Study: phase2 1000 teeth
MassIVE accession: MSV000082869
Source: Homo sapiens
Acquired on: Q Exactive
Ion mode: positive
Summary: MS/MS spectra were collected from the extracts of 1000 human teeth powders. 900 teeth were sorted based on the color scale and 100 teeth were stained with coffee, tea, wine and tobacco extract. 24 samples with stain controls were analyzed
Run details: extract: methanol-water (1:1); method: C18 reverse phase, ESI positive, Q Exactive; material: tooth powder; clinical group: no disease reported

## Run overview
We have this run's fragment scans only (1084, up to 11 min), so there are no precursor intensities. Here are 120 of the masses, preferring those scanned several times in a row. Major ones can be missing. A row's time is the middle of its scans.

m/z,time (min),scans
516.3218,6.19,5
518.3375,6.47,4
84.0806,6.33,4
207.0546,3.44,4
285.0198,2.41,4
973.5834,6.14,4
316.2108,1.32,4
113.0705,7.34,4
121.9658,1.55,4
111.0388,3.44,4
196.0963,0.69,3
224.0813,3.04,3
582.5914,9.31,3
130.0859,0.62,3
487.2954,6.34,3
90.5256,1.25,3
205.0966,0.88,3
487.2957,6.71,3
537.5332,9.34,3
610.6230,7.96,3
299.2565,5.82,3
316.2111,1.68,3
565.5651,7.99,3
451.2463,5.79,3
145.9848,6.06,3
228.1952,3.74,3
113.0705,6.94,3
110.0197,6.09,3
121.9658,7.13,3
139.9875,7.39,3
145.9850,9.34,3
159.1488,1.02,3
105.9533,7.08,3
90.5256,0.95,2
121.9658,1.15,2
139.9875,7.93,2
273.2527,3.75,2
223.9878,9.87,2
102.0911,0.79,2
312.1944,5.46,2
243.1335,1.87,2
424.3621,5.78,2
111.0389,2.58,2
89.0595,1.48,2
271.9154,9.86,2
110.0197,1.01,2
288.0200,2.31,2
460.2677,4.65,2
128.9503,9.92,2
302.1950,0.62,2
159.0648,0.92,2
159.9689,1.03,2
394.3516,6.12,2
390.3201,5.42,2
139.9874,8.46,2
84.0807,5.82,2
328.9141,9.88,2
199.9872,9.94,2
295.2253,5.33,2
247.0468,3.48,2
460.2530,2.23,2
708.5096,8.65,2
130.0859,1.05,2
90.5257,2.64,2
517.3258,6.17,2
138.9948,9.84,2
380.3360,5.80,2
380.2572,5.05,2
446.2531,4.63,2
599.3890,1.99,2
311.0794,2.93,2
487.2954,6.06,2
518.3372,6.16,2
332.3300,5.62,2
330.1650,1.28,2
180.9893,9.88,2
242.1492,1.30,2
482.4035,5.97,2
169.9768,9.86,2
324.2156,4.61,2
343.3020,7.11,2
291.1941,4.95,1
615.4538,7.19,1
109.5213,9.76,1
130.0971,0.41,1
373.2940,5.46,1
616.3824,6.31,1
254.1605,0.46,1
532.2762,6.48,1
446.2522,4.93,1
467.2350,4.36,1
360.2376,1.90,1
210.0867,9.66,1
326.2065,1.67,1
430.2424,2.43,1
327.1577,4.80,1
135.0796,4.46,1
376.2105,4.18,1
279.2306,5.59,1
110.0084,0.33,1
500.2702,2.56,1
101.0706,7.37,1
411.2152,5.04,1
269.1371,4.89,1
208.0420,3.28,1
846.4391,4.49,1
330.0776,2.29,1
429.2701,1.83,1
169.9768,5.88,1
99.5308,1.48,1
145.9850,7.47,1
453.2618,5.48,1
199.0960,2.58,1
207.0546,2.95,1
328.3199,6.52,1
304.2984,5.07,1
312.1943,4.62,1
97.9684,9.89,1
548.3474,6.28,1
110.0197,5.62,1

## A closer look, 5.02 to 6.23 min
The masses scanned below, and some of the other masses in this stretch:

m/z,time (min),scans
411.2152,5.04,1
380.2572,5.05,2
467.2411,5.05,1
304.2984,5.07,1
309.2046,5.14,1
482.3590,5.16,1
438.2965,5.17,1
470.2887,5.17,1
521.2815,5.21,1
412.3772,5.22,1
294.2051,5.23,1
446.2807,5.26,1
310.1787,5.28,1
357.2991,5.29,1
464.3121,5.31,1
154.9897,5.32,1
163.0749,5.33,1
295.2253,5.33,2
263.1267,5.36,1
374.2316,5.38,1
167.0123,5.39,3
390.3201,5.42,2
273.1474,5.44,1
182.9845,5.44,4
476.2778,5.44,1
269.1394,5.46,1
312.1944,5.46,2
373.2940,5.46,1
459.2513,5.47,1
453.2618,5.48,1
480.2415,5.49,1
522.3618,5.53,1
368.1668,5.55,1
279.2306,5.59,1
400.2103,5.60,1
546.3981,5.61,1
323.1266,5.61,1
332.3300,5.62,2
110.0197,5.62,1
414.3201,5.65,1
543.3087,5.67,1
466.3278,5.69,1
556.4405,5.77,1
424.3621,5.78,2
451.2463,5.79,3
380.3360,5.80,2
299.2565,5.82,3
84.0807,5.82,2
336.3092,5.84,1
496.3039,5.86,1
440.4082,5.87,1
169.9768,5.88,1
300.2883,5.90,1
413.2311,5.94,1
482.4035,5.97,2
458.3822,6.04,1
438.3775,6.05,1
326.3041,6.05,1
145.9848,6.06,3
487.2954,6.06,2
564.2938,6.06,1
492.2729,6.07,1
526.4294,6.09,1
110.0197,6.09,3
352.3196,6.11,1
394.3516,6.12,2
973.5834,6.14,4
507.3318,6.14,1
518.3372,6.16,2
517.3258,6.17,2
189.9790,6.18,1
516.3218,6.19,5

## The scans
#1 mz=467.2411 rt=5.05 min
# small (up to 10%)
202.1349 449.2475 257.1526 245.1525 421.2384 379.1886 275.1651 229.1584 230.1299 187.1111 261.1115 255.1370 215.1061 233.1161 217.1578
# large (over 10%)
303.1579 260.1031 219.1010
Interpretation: Tentative composition C28H35O6+. Estimated probability 0.59.
Assigned peaks:
- 421.2384 = C27H33O4+ (CH2O2 lost)
- 379.1886 = C24H27O4+ (C4H8O2 lost)
- 303.1579 = C18H23O4+
- 260.1031 = C15H16O4+•
- 257.1526 = C17H21O2+
- 245.1525 = C16H21O2+
- 219.1010 = C13H15O3+

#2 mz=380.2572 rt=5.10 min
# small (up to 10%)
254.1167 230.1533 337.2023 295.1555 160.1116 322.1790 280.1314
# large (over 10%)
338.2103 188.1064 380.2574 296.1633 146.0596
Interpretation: Likely formula C25H33NO2 ([M+H]+, ion C25H34NO2+). Estimated probability 0.90.
Assigned peaks:
- 380.2574 = C25H34NO2+ precursor
- 338.2103 = C22H28NO2+ (C3H6 lost)
- 296.1633 = C19H22NO2+ (C6H12 lost)
- 254.1167 = C16H16NO2+
- 230.1533 = C15H20NO+
- 188.1064 = C12H14NO+
- 160.1116 = C11H14N+
- 146.0596 = C9H8NO+

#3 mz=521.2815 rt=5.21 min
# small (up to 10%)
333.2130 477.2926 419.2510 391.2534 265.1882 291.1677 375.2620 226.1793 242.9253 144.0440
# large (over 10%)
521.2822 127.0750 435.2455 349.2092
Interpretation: [M+Na]+ of C25H42N2O8; a weak lead is C=C(C)C(=O)OCC(C)OC(=O)NCC(C)(C)CC(C)CCNC(=O)OCC(C)OC(=O)C(=C)C or something close to it. Estimated probability 0.50.
Assigned peaks:
- 521.2822 = C25H42N2NaO8+ precursor
- 477.2926 = C24H42N2NaO6+ (CO2 lost)
- 435.2455 = C21H36N2NaO6+ (C4H6O2 lost)
- 349.2092 = C17H30N2NaO4+
- 333.2130 = C17H30N2NaO3+
- 265.1882 = C13H26N2NaO2+
- 127.0750 = C7H11O2+

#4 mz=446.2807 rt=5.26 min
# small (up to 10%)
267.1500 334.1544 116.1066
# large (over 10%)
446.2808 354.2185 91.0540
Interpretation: [M]+ of C27H41ClNO2; best candidate, uncertain: Strepthonium A, CC(C)(C)CC(C)(C)c1ccc(OCCOCC[N+](C)(C)Cc2ccccc2)c(Cl)c1. Estimated probability 0.65. Likely class: Benzene and substituted derivatives.
Structure candidates for C27H41ClNO2 [M]+, most likely first:
- Strepthonium A, CC(C)(C)CC(C)(C)c1ccc(OCCOCC[N+](C)(C)Cc2ccccc2)c(Cl)c1: 65%
- other: 35%
Assigned peaks:
- 446.2808 = C27H41ClNO2+ precursor
- 354.2185 = C20H33ClNO2+ (C7H8 lost)
- 267.1500 = C16H24ClO+
- 91.0540 = C7H7+

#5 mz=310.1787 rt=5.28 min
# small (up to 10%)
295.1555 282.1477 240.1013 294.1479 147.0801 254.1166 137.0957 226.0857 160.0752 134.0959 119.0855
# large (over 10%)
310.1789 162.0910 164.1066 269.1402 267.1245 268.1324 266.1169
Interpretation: Composition C20H24NO2+; not identified further. Estimated probability 0.99.
Assigned peaks:
- 310.1789 = C20H24NO2+ precursor
- 295.1555 = C19H21NO2+•
- 294.1479 = C19H20NO2+ (CH4 lost)
- 282.1477 = C18H20NO2+ (C2H4 lost)
- 269.1402 = C17H19NO2+•
- 268.1324 = C17H18NO2+ (C3H6 lost)
- 267.1245 = C17H17NO2+•
- 266.1169 = C17H16NO2+ (C3H8 lost)
- 254.1166 = C16H16NO2+ (C4H8 lost)
- 240.1013 = C15H14NO2+ (C5H10 lost)
- 226.0857 = C14H12NO2+ (C6H12 lost)
- 164.1066 = C10H14NO+
- 162.0910 = C10H12NO+
- 160.0752 = C10H10NO+
- 147.0801 = C10H11O+
- 137.0957 = C9H13O+
- 134.0959 = C9H12N+
- 119.0855 = C9H11+

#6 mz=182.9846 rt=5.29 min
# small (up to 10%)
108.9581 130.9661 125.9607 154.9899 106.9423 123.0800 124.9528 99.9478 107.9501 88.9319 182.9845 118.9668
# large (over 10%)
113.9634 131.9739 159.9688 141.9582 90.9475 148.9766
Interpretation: Reads as inorganic or metal-containing ion. Estimated probability 0.80.

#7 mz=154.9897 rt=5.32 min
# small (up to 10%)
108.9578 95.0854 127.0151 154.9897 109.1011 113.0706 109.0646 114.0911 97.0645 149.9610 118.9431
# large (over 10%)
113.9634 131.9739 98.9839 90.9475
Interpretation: Reads as inorganic or metal-containing ion. Estimated probability 0.80.

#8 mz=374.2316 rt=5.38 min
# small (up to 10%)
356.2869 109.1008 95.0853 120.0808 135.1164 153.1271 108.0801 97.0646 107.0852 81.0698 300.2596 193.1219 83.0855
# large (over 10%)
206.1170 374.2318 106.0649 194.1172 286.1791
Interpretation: Composition C22H32NO4+; not identified further. Estimated probability 0.95.
Assigned peaks:
- 374.2318 = C22H32NO4+ precursor
- 286.1791 = C18H24NO2+ (C4H8O2 lost)
- 206.1170 = C12H16NO2+
- 194.1172 = C11H16NO2+
- 135.1164 = C10H15+
- 120.0808 = C8H10N+
- 109.1008 = C8H13+
- 106.0649 = C7H8N+
- 95.0853 = C7H11+

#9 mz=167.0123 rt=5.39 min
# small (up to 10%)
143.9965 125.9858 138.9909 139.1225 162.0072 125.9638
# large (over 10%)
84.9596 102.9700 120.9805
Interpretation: Reads as inorganic or metal-containing ion. Estimated probability 0.80.

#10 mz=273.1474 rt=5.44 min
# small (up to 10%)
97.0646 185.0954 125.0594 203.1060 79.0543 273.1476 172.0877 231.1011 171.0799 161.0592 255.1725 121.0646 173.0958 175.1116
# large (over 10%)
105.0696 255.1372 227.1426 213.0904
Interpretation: Composition C17H21O3+; not identified further. Estimated probability 0.99.
Assigned peaks:
- 273.1476 = C17H21O3+ precursor
- 255.1372 = C17H19O2+ (H2O lost)
- 227.1426 = C16H19O+ (CH2O2 lost)
- 213.0904 = C14H13O2+ (C3H8O lost)
- 203.1060 = C13H15O2+ (C4H6O lost)
- 185.0954 = C13H13O+ (C4H8O2 lost)
- 125.0594 = C7H9O2+
- 105.0696 = C8H9+
- 97.0646 = C6H9O+

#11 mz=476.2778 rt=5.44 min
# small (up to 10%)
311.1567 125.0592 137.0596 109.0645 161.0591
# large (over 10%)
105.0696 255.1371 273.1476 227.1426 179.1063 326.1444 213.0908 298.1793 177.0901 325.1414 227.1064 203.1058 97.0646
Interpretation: Tentative composition C30H38NO4+. Estimated probability 0.60.
Assigned peaks:
- 325.1414 = C20H21O4+
- 298.1793 = C19H24NO2+
- 273.1476 = C17H21O3+
- 255.1371 = C17H19O2+
- 227.1426 = C16H19O+
- 227.1064 = C15H15O2+
- 213.0908 = C14H13O2+
- 203.1058 = C13H15O2+
- 179.1063 = C11H15O2+
- 177.0901 = C11H13O2+
- 161.0591 = C10H9O2+
- 137.0596 = C8H9O2+
- 125.0592 = C7H9O2+
- 109.0645 = C7H9O+
- 105.0696 = C8H9+
- 97.0646 = C6H9O+

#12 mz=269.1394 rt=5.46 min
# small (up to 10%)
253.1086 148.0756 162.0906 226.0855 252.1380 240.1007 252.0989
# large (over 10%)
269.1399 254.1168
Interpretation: Tentative formulas, best first: C15H17N4O+ 0.81. Top candidate: [M+H]+ of C15H16N4O.

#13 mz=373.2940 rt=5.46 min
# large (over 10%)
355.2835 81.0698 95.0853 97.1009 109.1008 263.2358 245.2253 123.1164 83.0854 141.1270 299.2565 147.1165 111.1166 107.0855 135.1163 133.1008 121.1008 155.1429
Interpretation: Tentatively the lipid MG 18:1;O (C21H40O5, [M+H]+). Estimated probability 0.69.
Assigned peaks:
- 355.2835 = C21H39O4+ (H2O lost)
- 299.2565 = C18H35O3+ (C3H6O2 lost)
- 263.2358 = C18H31O+
- 245.2253 = C18H29+
- 155.1429 = C10H19O+
- 147.1165 = C11H15+
- 141.1270 = C9H17O+
- 135.1163 = C10H15+
- 133.1008 = C10H13+
- 123.1164 = C9H15+
- 121.1008 = C9H13+
- 111.1166 = C8H15+
- 109.1008 = C8H13+
- 107.0855 = C8H11+
- 97.1009 = C7H13+
- 95.0853 = C7H11+
- 83.0854 = C6H11+
- 81.0698 = C6H9+

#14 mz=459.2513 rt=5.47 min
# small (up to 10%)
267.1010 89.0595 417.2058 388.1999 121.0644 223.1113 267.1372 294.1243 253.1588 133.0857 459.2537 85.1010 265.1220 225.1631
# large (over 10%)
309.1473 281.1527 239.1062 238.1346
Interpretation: Likely formula C30H34O4 ([M+H]+, ion C30H35O4+). Estimated probability 0.87. Likely class: Prenol lipids.
Assigned peaks:
- 459.2537 = C30H35O4+ precursor
- 417.2058 = C27H29O4+ (C3H6 lost)
- 309.1473 = C20H21O3+
- 281.1527 = C19H21O2+
- 267.1372 = C18H19O2+
- 267.1010 = C17H15O3+
- 239.1062 = C16H15O2+
- 238.1346 = C17H18O+•
- 223.1113 = C16H15O+
- 121.0644 = C8H9O+

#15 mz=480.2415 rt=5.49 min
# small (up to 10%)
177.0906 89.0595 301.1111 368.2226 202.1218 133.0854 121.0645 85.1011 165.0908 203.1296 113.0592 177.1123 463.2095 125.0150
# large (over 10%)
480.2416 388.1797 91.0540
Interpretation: Tentative formulas, best first: C21H38NO11+ 0.83. If C21H38NO11+: peaks explained: 388.1797 C14H30NO11+, 301.1111 C10H21O10+, 202.1218 C13H16NO+, 177.0906 C11H13O2+, 133.0854 C6H13O3+, 121.0645 C8H9O+, 91.0540 C7H7+, 89.0595 C4H9O2+, 85.1011 C6H13+.

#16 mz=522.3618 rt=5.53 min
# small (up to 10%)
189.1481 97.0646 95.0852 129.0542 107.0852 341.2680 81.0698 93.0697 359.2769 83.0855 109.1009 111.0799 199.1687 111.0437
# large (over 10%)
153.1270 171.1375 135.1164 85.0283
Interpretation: [M+NH4]+ of C26H48O9; probably Rha-C10-C10, CCCCCCCC(CC(=O)O)OC(=O)CC(CCCCCCC)OC1OC(C)C(O)C(O)C1O or a near isomer. Estimated probability 0.76. Likely class: Fatty Acyls.
Assigned peaks:
- 341.2680 = C20H37O4+
- 189.1481 = C10H21O3+
- 171.1375 = C10H19O2+
- 153.1270 = C10H17O+
- 135.1164 = C10H15+
- 129.0542 = C6H9O3+
- 107.0852 = C8H11+
- 97.0646 = C6H9O+
- 95.0852 = C7H11+
- 93.0697 = C7H9+
- 85.0283 = C4H5O2+
- 81.0698 = C6H9+

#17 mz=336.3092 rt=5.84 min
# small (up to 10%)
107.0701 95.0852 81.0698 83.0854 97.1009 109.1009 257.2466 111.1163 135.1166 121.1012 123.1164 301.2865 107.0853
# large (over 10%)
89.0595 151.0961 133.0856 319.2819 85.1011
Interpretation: [M+NH4]+ of C18H38O4; probably Triethylene Glycol Monododecyl Ether, CCCCCCCCCCCCOCCOCCOCCO or a near isomer. Estimated probability 0.72. Likely class: Organooxygen compounds.
Assigned peaks:
- 319.2819 = C18H39O4+ (NH3 lost)
- 151.0961 = C6H15O4+
- 107.0701 = C4H11O3+
- 95.0852 = C7H11+
- 85.1011 = C6H13+
- 83.0854 = C6H11+
- 81.0698 = C6H9+

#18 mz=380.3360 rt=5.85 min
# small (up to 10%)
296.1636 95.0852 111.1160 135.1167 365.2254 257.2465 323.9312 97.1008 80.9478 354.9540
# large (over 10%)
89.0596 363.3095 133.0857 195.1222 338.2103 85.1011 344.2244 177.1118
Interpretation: [M+NH4]+ of C20H42O5; probably 3,6,9,12-Tetraoxatetracosan-1-ol, CCCCCCCCCCCCOCCOCCOCCOCCO or a near isomer. Estimated probability 0.80. Likely class: Organooxygen compounds.
Assigned peaks:
- 363.3095 = C20H43O5+ (NH3 lost)
- 195.1222 = C8H19O5+
- 135.1167 = C10H15+
- 111.1160 = C8H15+
- 97.1008 = C7H13+
- 95.0852 = C7H11+
- 85.1011 = C6H13+

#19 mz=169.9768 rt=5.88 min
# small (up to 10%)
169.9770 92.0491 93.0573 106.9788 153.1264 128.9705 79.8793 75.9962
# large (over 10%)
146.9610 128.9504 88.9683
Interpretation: Reads as inorganic or metal-containing ion. Estimated probability 0.80.

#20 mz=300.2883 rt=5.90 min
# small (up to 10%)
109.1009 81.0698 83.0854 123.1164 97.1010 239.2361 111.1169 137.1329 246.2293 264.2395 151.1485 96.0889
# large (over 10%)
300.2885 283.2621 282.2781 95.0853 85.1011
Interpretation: [M+H]+ of C18H37NO2; probably Palmitoylethanolamide, CCCCCCCCCCCCCCCC(=O)NCCO or a near isomer. Estimated probability 0.76. Likely class: Organonitrogen compounds.
Assigned peaks:
- 300.2885 = C18H38NO2+ precursor
- 283.2621 = C18H35O2+ (NH3 lost)
- 282.2781 = C18H36NO+ (H2O lost)
- 239.2361 = C16H31O+ (C2H7NO lost)
- 123.1164 = C9H15+
- 109.1009 = C8H13+
- 97.1010 = C7H13+
- 95.0853 = C7H11+
- 85.1011 = C6H13+
- 83.0854 = C6H11+
- 81.0698 = C6H9+

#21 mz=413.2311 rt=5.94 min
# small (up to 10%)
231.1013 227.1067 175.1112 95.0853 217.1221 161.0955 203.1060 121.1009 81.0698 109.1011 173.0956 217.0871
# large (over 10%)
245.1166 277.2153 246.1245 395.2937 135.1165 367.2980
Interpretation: Tentative composition C25H33O5+. Estimated probability 0.81.
Assigned peaks:
- 277.2153 = C18H29O2+
- 246.1245 = C15H18O3+•
- 245.1166 = C15H17O3+
- 231.1013 = C14H15O3+
- 227.1067 = C15H15O2+
- 217.1221 = C14H17O2+
- 203.1060 = C13H15O2+
- 175.1112 = C12H15O+
- 173.0956 = C12H13O+
- 161.0955 = C11H13O+
- 135.1165 = C10H15+
- 121.1009 = C9H13+
- 109.1011 = C8H13+
- 95.0853 = C7H11+
- 81.0698 = C6H9+

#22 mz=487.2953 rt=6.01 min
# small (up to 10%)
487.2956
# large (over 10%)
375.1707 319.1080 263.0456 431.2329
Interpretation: [M+H]+ of C29H43O4P; best candidate, uncertain: CC(C)(C)c1cc2c(c(C(C)(C)C)c1)OP(=O)(O)Oc1c(cc(C(C)(C)C)cc1C(C)(C)C)C2. Estimated probability 0.54. Likely class: Organic phosphoric acids and derivatives.
Structure candidates for C29H43O4P [M+H]+, most likely first:
- CC(C)(C)c1cc2c(c(C(C)(C)C)c1)OP(=O)(O)Oc1c(cc(C(C)(C)C)cc1C(C)(C)C)C2: 54%
- CC(C)(C)c1ccc2c(C(C)(C)C)c1Cc1c(C(C)(C)C)ccc(c1C(C)(C)C)OP(=O)(O)O2: 4%
- COP1(=O)Oc2c(cc(C(C)(C)C)cc2C(C)(C)C)-c2cc(C(C)(C)C)cc(C(C)(C)C)c2O1: 4%
- CC(C)(C)c1cc2c(c(C(C)(C)C)c1)Cc1c(cc(C(C)(C)C)cc1C(C)(C)C)OP(=O)(O)O2: 4%
- other: 34%
Assigned peaks:
- 487.2956 = C29H44O4P+ precursor
- 431.2329 = C25H36O4P+ (C4H8 lost)
- 375.1707 = C21H28O4P+
- 319.1080 = C17H20O4P+
- 263.0456 = C13H12O4P+

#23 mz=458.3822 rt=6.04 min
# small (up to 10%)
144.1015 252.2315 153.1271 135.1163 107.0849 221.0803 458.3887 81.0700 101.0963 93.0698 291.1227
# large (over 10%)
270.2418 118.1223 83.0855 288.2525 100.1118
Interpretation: Composition C26H52NO5+; not identified further. Estimated probability 1.00. Likely class: Fatty Acyls.
Assigned peaks:
- 288.2525 = C16H34NO3+
- 270.2418 = C16H32NO2+
- 252.2315 = C16H30NO+
- 153.1271 = C10H17O+
- 144.1015 = C7H14NO2+
- 118.1223 = C6H16NO+
- 100.1118 = C6H14N+
- 83.0855 = C6H11+

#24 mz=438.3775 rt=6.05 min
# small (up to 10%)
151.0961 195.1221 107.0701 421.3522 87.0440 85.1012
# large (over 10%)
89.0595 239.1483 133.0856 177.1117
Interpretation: Likely formula C23H48O6 ([M+NH4]+, ion C23H52NO6+). Estimated probability 0.89. Likely class: Organooxygen compounds.
Structure candidates for C23H48O6 [M+NH4]+, most likely first:
- 2-[2-[2-[2-(2-tridecoxyethoxy)ethoxy]ethoxy]ethoxy]ethanol, CCCCCCCCCCCCCOCCOCCOCCOCCOCCO: 20%
- CCCCCCCCCCCC(C)OCCOCCOCCOCCOCCO (in silico): 11%
- other: 69%
Assigned peaks:
- 239.1483 = C10H23O6+
- 195.1221 = C8H19O5+
- 151.0961 = C6H15O4+

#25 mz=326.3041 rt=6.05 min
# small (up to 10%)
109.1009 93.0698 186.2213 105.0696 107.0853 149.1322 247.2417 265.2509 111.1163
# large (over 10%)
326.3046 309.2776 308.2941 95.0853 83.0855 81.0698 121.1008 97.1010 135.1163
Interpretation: Tentatively the lipid NAE 18:1 (C20H39NO2, [M+H]+). Estimated probability 0.53.
Assigned peaks:
- 326.3046 = C20H40NO2+ precursor
- 309.2776 = C20H37O2+ (NH3 lost)
- 308.2941 = C20H38NO+ (H2O lost)
- 265.2509 = C18H33O+ (C2H7NO lost)
- 247.2417 = C18H31+
- 186.2213 = C12H28N+
- 149.1322 = C11H17+
- 135.1163 = C10H15+
- 121.1008 = C9H13+
- 111.1163 = C8H15+
- 109.1009 = C8H13+
- 107.0853 = C8H11+
- 105.0696 = C8H9+
- 97.1010 = C7H13+
- 95.0853 = C7H11+
- 93.0698 = C7H9+
- 83.0855 = C6H11+
- 81.0698 = C6H9+

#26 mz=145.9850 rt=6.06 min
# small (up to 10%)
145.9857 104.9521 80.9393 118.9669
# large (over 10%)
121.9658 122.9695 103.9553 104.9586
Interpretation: Reads as inorganic or metal-containing ion. Estimated probability 0.80.

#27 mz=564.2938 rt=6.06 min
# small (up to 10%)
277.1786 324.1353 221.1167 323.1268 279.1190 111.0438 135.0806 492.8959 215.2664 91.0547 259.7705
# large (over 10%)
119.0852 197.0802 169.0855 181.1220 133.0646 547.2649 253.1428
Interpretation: Tentative composition C31H43NNaO7+. This ion alone may not settle the call. Estimated probability 0.50.
Assigned peaks:
- 547.2649 = C31H40NaO7+ (NH3 lost)
- 277.1786 = C17H25O3+
- 253.1428 = C14H21O4+
- 197.0802 = C10H13O4+
- 181.1220 = C11H17O2+
- 169.0855 = C9H13O3+
- 133.0646 = C9H9O+
- 119.0852 = C9H11+

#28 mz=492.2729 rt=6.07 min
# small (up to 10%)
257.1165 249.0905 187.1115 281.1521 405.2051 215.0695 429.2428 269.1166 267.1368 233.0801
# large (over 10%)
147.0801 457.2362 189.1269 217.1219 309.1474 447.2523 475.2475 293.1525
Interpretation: Likely formula C30H34O5 ([M+NH4]+, ion C30H38NO5+). Estimated probability 0.91.
Assigned peaks:
- 475.2475 = C30H35O5+ (NH3 lost)
- 457.2362 = C30H33O4+ (H2O + NH3 lost)
- 447.2523 = C29H35O4+ (CH3NO lost)
- 429.2428 = C29H33O3+ (CH5NO2 lost)
- 405.2051 = C26H29O4+ (C4H9NO lost)
- 309.1474 = C20H21O3+
- 293.1525 = C20H21O2+
- 281.1521 = C19H21O2+
- 269.1166 = C17H17O3+
- 267.1368 = C18H19O2+
- 257.1165 = C16H17O3+
- 249.0905 = C17H13O2+
- 233.0801 = C13H13O4+
- 217.1219 = C14H17O2+
- 215.0695 = C13H11O3+
- 189.1269 = C13H17O+
- 187.1115 = C13H15O+
- 147.0801 = C10H11O+

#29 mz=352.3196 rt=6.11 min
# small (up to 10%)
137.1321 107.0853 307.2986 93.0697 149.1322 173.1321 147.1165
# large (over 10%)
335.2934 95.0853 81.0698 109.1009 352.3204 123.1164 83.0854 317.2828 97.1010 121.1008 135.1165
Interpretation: Tentatively the lipid FA 22:3 (C22H38O2, [M+NH4]+). Estimated probability 0.55.
Assigned peaks:
- 352.3204 = C22H42NO2+ precursor
- 335.2934 = C22H39O2+ (NH3 lost)
- 317.2828 = C22H37O+ (H2O + NH3 lost)
- 307.2986 = C21H39O+ (CH3NO lost)
- 173.1321 = C13H17+
- 149.1322 = C11H17+
- 147.1165 = C11H15+
- 137.1321 = C10H17+
- 135.1165 = C10H15+
- 123.1164 = C9H15+
- 121.1008 = C9H13+
- 109.1009 = C8H13+
- 107.0853 = C8H11+
- 97.1010 = C7H13+
- 95.0853 = C7H11+
- 93.0697 = C7H9+
- 83.0854 = C6H11+
- 81.0698 = C6H9+

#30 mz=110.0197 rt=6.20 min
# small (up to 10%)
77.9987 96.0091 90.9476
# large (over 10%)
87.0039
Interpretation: Reads as inorganic or metal-containing ion. Estimated probability 0.92.

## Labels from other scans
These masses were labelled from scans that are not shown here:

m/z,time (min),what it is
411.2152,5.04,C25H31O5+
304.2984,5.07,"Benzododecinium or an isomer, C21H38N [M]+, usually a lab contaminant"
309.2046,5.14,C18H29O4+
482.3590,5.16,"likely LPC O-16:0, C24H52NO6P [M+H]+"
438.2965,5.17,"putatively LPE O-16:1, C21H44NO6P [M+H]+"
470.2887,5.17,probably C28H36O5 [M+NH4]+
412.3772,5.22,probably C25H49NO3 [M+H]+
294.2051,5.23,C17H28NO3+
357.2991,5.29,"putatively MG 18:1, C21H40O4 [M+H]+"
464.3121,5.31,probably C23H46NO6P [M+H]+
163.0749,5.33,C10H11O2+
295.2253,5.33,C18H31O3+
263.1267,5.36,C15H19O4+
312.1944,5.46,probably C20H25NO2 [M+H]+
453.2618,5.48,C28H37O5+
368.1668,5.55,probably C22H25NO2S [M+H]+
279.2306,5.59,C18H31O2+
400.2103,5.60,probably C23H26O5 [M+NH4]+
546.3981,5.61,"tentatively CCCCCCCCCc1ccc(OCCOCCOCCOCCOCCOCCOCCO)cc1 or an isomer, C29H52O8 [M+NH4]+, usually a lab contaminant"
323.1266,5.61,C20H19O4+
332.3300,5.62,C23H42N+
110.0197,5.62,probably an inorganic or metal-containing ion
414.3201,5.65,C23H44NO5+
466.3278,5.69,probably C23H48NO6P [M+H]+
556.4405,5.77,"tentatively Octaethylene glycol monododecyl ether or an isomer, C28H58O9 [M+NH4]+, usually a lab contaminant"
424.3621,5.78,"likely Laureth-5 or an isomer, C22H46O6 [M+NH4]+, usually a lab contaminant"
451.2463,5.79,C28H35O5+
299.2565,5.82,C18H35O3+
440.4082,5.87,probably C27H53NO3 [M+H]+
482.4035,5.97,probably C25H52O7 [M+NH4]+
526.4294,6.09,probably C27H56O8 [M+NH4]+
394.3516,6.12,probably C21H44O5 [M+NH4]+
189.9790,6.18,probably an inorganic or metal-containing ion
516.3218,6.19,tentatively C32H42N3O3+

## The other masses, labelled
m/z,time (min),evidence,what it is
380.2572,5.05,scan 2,probably C25H33NO2 [M+H]+
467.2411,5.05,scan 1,tentatively C28H35O6+
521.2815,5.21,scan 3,"tentatively C=C(C)C(=O)OCC(C)OC(=O)NCC(C)(C)CC(C)CCNC(=O)OCC(C)OC(=O)C(=C)C or an isomer, C25H42N2O8 [M+Na]+"
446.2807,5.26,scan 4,"tentatively Strepthonium A, C27H41ClNO2 [M]+"
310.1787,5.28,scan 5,C20H24NO2+
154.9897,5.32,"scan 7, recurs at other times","probably an inorganic or metal-containing ion (perhaps background, or a peak's tail)"
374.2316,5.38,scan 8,C22H32NO4+
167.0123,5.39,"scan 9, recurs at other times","probably an inorganic or metal-containing ion (perhaps background, or a peak's tail)"
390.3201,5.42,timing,probably [M+NH4]+ of the molecule that gives 373.2940 (tentatively MG 18:1;O)
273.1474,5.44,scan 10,C17H21O3+
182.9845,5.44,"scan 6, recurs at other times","probably an inorganic or metal-containing ion (perhaps background, or a peak's tail)"
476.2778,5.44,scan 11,tentatively C30H38NO4+
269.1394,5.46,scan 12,unassigned
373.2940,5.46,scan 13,"tentatively MG 18:1;O, C21H40O5 [M+H]+"
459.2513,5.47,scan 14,probably C30H34O4 [M+H]+
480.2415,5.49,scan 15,unassigned
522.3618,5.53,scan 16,"likely Rha-C10-C10 or an isomer, C26H48O9 [M+NH4]+"
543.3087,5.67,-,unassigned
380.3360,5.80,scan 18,"likely 3,6,9,12-Tetraoxatetracosan-1-ol or an isomer, C20H42O5 [M+NH4]+, usually a lab contaminant"
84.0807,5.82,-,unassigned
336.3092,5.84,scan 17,"likely Triethylene Glycol Monododecyl Ether or an isomer, C18H38O4 [M+NH4]+, usually a lab contaminant"
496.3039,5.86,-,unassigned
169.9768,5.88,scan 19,probably an inorganic or metal-containing ion
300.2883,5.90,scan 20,"likely Palmitoylethanolamide or an isomer, C18H37NO2 [M+H]+"
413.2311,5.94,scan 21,tentatively C25H33O5+
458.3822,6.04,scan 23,C26H52NO5+
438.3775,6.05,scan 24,probably C23H48O6 [M+NH4]+
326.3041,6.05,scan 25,"tentatively NAE 18:1, C20H39NO2 [M+H]+"
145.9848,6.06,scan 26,probably an inorganic or metal-containing ion
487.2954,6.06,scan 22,"tentatively CC(C)(C)c1cc2c(c(C(C)(C)C)c1)OP(=O)(O)Oc1c(cc(C(C)(C)C)cc1C(C)(C)C)C2, C29H43O4P [M+H]+, usually a lab contaminant"
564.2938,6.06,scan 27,tentatively C31H43NNaO7+
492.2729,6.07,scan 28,probably C30H34O5 [M+NH4]+
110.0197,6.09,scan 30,probably an inorganic or metal-containing ion
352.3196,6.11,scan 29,"tentatively FA 22:3, C22H38O2 [M+NH4]+"
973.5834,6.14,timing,"probably [2M+H]+ of the molecule that gives 487.2954 (C29H43O4P), usually a lab contaminant"
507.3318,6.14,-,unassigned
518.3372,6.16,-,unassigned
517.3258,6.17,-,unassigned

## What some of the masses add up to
- At 5.46 min, 2 masses probably come from one molecule, tentatively MG 18:1;O (C21H40O5): 373.2940 [M+H]+ and 390.3201 [M+NH4]+.
- At 6.06 min, 2 masses probably come from one molecule, tentatively CC(C)(C)c1cc2c(c(C(C)(C)C)c1)OP(=O)(O)Oc1c(cc(C(C)(C)C)cc1C(C)(C)C)C2 (C29H43O4P), usually a lab contaminant: 487.2954 [M+H]+ and 973.5834 [2M+H]+.